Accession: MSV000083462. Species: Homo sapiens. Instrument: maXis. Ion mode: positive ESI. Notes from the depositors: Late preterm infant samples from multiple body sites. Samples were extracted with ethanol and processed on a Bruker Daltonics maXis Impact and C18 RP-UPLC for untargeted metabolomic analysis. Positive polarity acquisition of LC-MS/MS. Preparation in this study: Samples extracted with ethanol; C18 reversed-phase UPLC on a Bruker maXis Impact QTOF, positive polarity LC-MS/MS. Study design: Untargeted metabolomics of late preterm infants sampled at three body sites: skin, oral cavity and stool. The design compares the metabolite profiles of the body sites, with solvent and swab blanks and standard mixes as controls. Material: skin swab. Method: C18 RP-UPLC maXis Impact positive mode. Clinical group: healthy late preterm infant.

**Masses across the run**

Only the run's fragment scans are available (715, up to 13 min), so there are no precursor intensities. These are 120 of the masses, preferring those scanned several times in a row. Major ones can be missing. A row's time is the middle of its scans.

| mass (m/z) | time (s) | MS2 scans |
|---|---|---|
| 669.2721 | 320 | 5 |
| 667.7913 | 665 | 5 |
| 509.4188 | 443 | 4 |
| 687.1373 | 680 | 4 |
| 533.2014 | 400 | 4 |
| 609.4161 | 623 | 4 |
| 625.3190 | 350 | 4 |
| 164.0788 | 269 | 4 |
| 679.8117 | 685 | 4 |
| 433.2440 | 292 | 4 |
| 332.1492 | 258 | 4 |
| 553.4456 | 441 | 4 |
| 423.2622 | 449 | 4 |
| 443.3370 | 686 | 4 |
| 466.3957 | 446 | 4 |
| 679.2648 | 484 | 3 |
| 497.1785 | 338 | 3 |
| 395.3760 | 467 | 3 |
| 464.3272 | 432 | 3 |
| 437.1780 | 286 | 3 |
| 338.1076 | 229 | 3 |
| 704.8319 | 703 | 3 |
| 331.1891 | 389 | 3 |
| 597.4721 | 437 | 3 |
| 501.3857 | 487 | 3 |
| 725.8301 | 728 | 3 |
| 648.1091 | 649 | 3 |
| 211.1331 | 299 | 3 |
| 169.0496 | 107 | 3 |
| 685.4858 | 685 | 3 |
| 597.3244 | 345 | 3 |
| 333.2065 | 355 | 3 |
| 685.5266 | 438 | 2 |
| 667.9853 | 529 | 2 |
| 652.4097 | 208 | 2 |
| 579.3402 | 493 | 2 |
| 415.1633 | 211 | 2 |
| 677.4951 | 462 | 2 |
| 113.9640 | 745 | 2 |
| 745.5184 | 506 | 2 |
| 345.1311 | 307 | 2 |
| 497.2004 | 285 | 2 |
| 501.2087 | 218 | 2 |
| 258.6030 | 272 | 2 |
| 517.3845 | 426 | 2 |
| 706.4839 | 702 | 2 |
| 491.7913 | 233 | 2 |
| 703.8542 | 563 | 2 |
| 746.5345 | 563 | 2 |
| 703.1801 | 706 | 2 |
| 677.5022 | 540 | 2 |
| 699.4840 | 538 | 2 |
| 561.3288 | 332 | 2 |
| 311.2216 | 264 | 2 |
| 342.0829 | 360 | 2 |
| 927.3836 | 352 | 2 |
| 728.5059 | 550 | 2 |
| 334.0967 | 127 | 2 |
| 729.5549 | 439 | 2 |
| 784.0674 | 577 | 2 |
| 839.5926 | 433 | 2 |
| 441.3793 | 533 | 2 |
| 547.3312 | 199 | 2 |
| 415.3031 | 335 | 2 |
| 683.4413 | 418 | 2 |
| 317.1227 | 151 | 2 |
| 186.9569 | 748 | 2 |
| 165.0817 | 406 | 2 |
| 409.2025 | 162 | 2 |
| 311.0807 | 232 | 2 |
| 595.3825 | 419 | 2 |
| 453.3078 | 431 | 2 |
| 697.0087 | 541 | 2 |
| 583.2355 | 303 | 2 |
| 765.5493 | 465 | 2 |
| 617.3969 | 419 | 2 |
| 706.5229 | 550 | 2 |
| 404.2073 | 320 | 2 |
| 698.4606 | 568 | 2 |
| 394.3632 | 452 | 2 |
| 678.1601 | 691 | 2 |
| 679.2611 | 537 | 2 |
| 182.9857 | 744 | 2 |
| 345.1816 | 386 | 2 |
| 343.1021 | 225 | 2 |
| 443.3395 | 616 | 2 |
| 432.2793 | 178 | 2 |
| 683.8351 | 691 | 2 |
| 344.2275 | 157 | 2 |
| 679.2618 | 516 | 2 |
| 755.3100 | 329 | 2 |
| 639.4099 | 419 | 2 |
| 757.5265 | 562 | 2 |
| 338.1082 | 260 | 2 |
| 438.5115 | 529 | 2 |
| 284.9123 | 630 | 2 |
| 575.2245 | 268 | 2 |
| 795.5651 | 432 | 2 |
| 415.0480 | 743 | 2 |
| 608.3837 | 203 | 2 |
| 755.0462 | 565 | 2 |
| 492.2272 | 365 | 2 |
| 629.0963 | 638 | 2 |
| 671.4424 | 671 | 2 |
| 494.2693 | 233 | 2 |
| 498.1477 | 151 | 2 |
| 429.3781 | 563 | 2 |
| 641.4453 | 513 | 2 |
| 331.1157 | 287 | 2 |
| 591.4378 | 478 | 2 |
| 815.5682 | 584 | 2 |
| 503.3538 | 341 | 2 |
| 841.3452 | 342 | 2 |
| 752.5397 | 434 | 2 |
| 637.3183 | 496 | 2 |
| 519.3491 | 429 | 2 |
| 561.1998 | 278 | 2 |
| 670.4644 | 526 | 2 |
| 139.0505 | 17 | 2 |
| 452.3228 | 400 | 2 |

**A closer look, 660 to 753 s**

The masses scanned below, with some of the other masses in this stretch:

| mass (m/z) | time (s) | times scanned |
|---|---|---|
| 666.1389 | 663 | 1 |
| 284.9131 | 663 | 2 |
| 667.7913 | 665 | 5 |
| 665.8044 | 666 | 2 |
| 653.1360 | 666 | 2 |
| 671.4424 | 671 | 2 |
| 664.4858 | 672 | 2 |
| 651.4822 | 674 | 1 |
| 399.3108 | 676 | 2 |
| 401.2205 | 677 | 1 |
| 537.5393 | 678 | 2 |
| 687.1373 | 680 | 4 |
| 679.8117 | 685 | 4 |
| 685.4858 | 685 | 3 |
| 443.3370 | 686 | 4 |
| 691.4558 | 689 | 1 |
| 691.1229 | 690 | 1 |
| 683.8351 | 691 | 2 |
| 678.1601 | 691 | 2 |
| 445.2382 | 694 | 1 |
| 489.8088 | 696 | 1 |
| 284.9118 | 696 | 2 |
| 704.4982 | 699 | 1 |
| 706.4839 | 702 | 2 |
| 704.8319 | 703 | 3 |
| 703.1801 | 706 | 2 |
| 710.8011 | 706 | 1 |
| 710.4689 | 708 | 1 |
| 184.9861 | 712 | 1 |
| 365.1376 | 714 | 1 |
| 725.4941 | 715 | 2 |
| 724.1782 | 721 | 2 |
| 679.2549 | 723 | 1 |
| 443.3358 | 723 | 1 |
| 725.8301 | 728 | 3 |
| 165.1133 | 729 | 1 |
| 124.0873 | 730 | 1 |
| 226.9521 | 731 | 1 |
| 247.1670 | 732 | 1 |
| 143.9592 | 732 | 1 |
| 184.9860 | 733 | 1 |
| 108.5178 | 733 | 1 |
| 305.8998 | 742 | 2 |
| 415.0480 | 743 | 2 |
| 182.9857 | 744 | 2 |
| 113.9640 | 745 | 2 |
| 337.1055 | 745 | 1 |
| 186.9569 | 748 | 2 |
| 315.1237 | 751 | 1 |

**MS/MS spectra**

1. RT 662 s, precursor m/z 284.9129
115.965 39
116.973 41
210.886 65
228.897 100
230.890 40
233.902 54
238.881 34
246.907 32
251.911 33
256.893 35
Reads as inorganic or metal-containing ion. Confidence 0.80.

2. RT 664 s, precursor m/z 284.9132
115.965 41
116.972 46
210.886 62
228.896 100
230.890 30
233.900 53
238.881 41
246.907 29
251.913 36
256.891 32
Reads as inorganic or metal-containing ion. Confidence 0.80.

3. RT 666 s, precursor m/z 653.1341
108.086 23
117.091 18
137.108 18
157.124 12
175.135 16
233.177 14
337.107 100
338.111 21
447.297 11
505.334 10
Unassigned.

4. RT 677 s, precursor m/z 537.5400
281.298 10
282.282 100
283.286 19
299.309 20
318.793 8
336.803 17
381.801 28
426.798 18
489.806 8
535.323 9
[M+H]+ of C34H68N2O2; a weak lead is N-[2-(hexadecanoylamino)ethyl]hexadecanamide, CCCCCCCCCCCCCCCC(=O)NCCNC(=O)CCCCCCCCCCCCCCC or something close to it. Confidence 0.65.
Assigned peaks:
299.309 = C18H39N2O+
282.282 = C18H36NO+
281.298 = C18H37N2+

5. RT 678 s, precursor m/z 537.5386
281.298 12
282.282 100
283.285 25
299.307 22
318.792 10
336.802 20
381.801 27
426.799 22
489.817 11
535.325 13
[M+H]+ of C34H68N2O2; a weak lead is N-[2-(hexadecanoylamino)ethyl]hexadecanamide, CCCCCCCCCCCCCCCC(=O)NCCNC(=O)CCCCCCCCCCCCCCC or something close to it. Confidence 0.65.
Assigned peaks:
299.307 = C18H39N2O+
282.282 = C18H36NO+
281.298 = C18H37N2+

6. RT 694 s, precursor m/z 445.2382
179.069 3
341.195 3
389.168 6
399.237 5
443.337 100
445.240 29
Best ion formula, uncertain: C20H39NaO7P+. This scan alone may not settle the call. Some main peaks are unassigned, so the spectrum may be mixed.

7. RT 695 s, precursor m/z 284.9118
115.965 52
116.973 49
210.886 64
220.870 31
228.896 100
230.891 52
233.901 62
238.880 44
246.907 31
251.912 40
Reads as inorganic or metal-containing ion. Confidence 0.80.

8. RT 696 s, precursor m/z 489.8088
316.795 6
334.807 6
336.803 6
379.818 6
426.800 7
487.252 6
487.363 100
Reads as inorganic or metal-containing ion. Confidence 0.80.

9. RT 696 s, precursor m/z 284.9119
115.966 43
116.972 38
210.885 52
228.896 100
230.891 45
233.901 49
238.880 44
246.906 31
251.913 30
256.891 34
Reads as inorganic or metal-containing ion. Confidence 0.80.

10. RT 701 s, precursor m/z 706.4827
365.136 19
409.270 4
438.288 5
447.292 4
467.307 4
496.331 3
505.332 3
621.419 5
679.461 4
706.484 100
Ranked ion formulas (unconfirmed): C40H69NO7P+ 0.22.

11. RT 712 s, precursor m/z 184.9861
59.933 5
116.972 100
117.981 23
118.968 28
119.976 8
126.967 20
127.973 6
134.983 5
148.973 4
Reads as inorganic or metal-containing ion. Confidence 0.80.

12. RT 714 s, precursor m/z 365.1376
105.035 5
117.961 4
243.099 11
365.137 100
The ion is C20H22NaO5+. This scan alone may not settle the call. Confidence 0.92.
Ranked candidates for C20H22O5 [M+Na]+:
Di(propylene glycol) dibenzoate, CC(COCC(C)OC(=O)c1ccccc1)OC(=O)c1ccccc1, p=0.34
3-(2-benzoyloxypropoxy)propyl benzoate, CC(COCCCOC(=O)c1ccccc1)OC(=O)c1ccccc1, p=0.04
2-(2-benzoyloxypropoxy)propyl benzoate, CC(COC(=O)c1ccccc1)OCC(C)OC(=O)c1ccccc1, p=0.04
something else, p=0.58
Assigned peaks:
365.137 = precursor
105.035 = C7H5O+

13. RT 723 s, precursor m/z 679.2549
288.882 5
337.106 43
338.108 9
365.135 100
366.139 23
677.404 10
Ranked ion formulas (unconfirmed): C40H39O10+ 0.27.

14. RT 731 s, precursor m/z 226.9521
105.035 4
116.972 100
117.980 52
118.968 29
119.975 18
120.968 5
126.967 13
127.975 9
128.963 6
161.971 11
Reads as salt cluster ion. Confidence 0.80.

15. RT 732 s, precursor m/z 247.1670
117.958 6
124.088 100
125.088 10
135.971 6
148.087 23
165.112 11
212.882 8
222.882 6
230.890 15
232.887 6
[2M+H]+ of C6H9N3; best candidate, uncertain: 2-amino-4,6-dimethylpyrimidine, Cc1cc(C)nc(N)n1. This ion alone may not settle the call. Confidence 0.60.
Assigned peaks:
165.112 = C8H13N4+
148.087 = C8H10N3+
124.088 = C6H10N3+

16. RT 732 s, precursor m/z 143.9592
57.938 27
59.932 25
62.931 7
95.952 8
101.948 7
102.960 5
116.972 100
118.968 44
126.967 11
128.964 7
Reads as inorganic or metal-containing ion. Confidence 0.80.

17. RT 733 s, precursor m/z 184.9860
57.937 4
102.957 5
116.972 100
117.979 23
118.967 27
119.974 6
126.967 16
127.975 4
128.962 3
Reads as inorganic or metal-containing ion. Confidence 0.80.

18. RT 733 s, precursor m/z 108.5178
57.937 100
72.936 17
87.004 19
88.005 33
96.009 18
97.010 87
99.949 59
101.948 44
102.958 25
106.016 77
Reads as inorganic or metal-containing ion. This scan alone may not settle the call. Confidence 0.78.

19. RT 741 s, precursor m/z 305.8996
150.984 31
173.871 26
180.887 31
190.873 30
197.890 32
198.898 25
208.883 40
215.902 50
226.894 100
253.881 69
Reads as inorganic or metal-containing ion. Confidence 0.80.

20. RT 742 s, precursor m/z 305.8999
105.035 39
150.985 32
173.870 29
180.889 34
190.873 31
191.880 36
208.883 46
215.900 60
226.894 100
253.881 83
Reads as inorganic or metal-containing ion. Confidence 0.80.

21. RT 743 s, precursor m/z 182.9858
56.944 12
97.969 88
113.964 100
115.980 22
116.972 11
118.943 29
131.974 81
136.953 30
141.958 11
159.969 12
Reads as inorganic or metal-containing ion. Confidence 0.80.

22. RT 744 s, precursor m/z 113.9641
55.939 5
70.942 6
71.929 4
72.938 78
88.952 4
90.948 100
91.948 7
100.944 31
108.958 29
Reads as inorganic or metal-containing ion. Confidence 0.80.

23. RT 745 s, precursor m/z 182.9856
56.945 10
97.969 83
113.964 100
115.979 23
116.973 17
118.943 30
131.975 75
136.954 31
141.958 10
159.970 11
Reads as inorganic or metal-containing ion. Confidence 0.80.

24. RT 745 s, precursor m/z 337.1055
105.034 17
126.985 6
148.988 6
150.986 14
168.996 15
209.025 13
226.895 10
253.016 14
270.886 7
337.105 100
Best ion formula, uncertain: C18H18NaO5+. This scan alone may not settle the call.

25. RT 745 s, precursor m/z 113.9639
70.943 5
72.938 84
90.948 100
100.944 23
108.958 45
Reads as inorganic or metal-containing ion. Confidence 0.80.

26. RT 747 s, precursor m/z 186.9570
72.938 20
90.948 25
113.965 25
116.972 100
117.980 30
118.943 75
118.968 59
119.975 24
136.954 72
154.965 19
Reads as inorganic or metal-containing ion. Confidence 0.80.

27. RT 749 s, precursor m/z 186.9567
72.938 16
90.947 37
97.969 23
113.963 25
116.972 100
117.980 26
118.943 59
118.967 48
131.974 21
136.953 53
Reads as inorganic or metal-containing ion. Confidence 0.80.

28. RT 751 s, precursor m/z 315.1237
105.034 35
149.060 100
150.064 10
[M+H]+ of C18H18O5; probably Diethylene glycol dibenzoate, O=C(OCCOCCOC(=O)c1ccccc1)c1ccccc1 or a near isomer. Confidence 0.89.
Ranked candidates for C18H18O5 [M+H]+:
Diethylene glycol dibenzoate, O=C(OCCOCCOC(=O)c1ccccc1)c1ccccc1, p=0.42
something else, p=0.58
Assigned peaks:
149.060 = C9H9O2+
105.034 = C7H5O+

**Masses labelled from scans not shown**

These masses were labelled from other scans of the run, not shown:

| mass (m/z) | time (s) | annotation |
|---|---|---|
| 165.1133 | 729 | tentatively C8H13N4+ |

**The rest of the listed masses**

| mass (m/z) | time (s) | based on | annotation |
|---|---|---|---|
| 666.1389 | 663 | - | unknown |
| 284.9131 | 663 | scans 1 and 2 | probably an inorganic or metal-containing ion |
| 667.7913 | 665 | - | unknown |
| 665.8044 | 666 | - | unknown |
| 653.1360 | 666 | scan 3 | unknown |
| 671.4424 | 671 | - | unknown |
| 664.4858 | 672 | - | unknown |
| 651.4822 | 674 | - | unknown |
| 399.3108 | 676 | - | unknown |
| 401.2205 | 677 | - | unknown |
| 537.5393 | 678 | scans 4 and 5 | tentatively N-[2-(hexadecanoylamino)ethyl]hexadecanamide or an isomer, C34H68N2O2 [M+H]+, usually a lab contaminant |
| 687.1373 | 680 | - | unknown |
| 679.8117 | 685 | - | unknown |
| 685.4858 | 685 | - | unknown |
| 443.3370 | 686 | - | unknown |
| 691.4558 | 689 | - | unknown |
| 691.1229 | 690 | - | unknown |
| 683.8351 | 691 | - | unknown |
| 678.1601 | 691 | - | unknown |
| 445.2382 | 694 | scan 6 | tentatively C20H39NaO7P+ (the spectrum may be mixed) |
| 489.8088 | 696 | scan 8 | probably an inorganic or metal-containing ion |
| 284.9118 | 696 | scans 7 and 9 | probably an inorganic or metal-containing ion |
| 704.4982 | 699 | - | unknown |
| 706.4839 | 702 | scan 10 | unknown |
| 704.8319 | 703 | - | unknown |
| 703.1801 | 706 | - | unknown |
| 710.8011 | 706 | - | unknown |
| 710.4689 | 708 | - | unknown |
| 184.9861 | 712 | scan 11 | probably an inorganic or metal-containing ion |
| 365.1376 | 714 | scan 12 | probably C20H22NaO5+ |
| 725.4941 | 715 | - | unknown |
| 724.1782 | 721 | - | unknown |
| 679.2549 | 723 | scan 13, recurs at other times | unknown (perhaps background, or a peak's tail) |
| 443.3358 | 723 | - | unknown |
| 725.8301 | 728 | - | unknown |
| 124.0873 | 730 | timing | probably [M+H]+ of the molecule that gives 247.1670 (tentatively 2-amino-4,6-dimethylpyrimidine) |
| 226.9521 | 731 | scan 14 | probably a salt cluster ion |
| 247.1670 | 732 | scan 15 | tentatively 2-amino-4,6-dimethylpyrimidine, C6H9N3 [2M+H]+ |
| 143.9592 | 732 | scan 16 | probably an inorganic or metal-containing ion |
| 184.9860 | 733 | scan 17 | probably an inorganic or metal-containing ion |
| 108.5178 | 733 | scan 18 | probably an inorganic or metal-containing ion |
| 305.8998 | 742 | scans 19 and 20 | probably an inorganic or metal-containing ion |
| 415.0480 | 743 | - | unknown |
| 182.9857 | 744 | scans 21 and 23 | probably an inorganic or metal-containing ion |
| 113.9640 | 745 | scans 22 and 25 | probably an inorganic or metal-containing ion |
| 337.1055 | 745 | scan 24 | tentatively C18H18NaO5+ |
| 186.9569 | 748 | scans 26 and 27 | probably an inorganic or metal-containing ion |
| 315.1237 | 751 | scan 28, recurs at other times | likely Diethylene glycol dibenzoate or an isomer, C18H18O5 [M+H]+, usually a lab contaminant (perhaps background, or a peak's tail) |

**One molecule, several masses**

- At 732 s, 2 masses probably come from one molecule, tentatively 2-amino-4,6-dimethylpyrimidine (C6H9N3): 247.1670 [2M+H]+ and 124.0873 [M+H]+.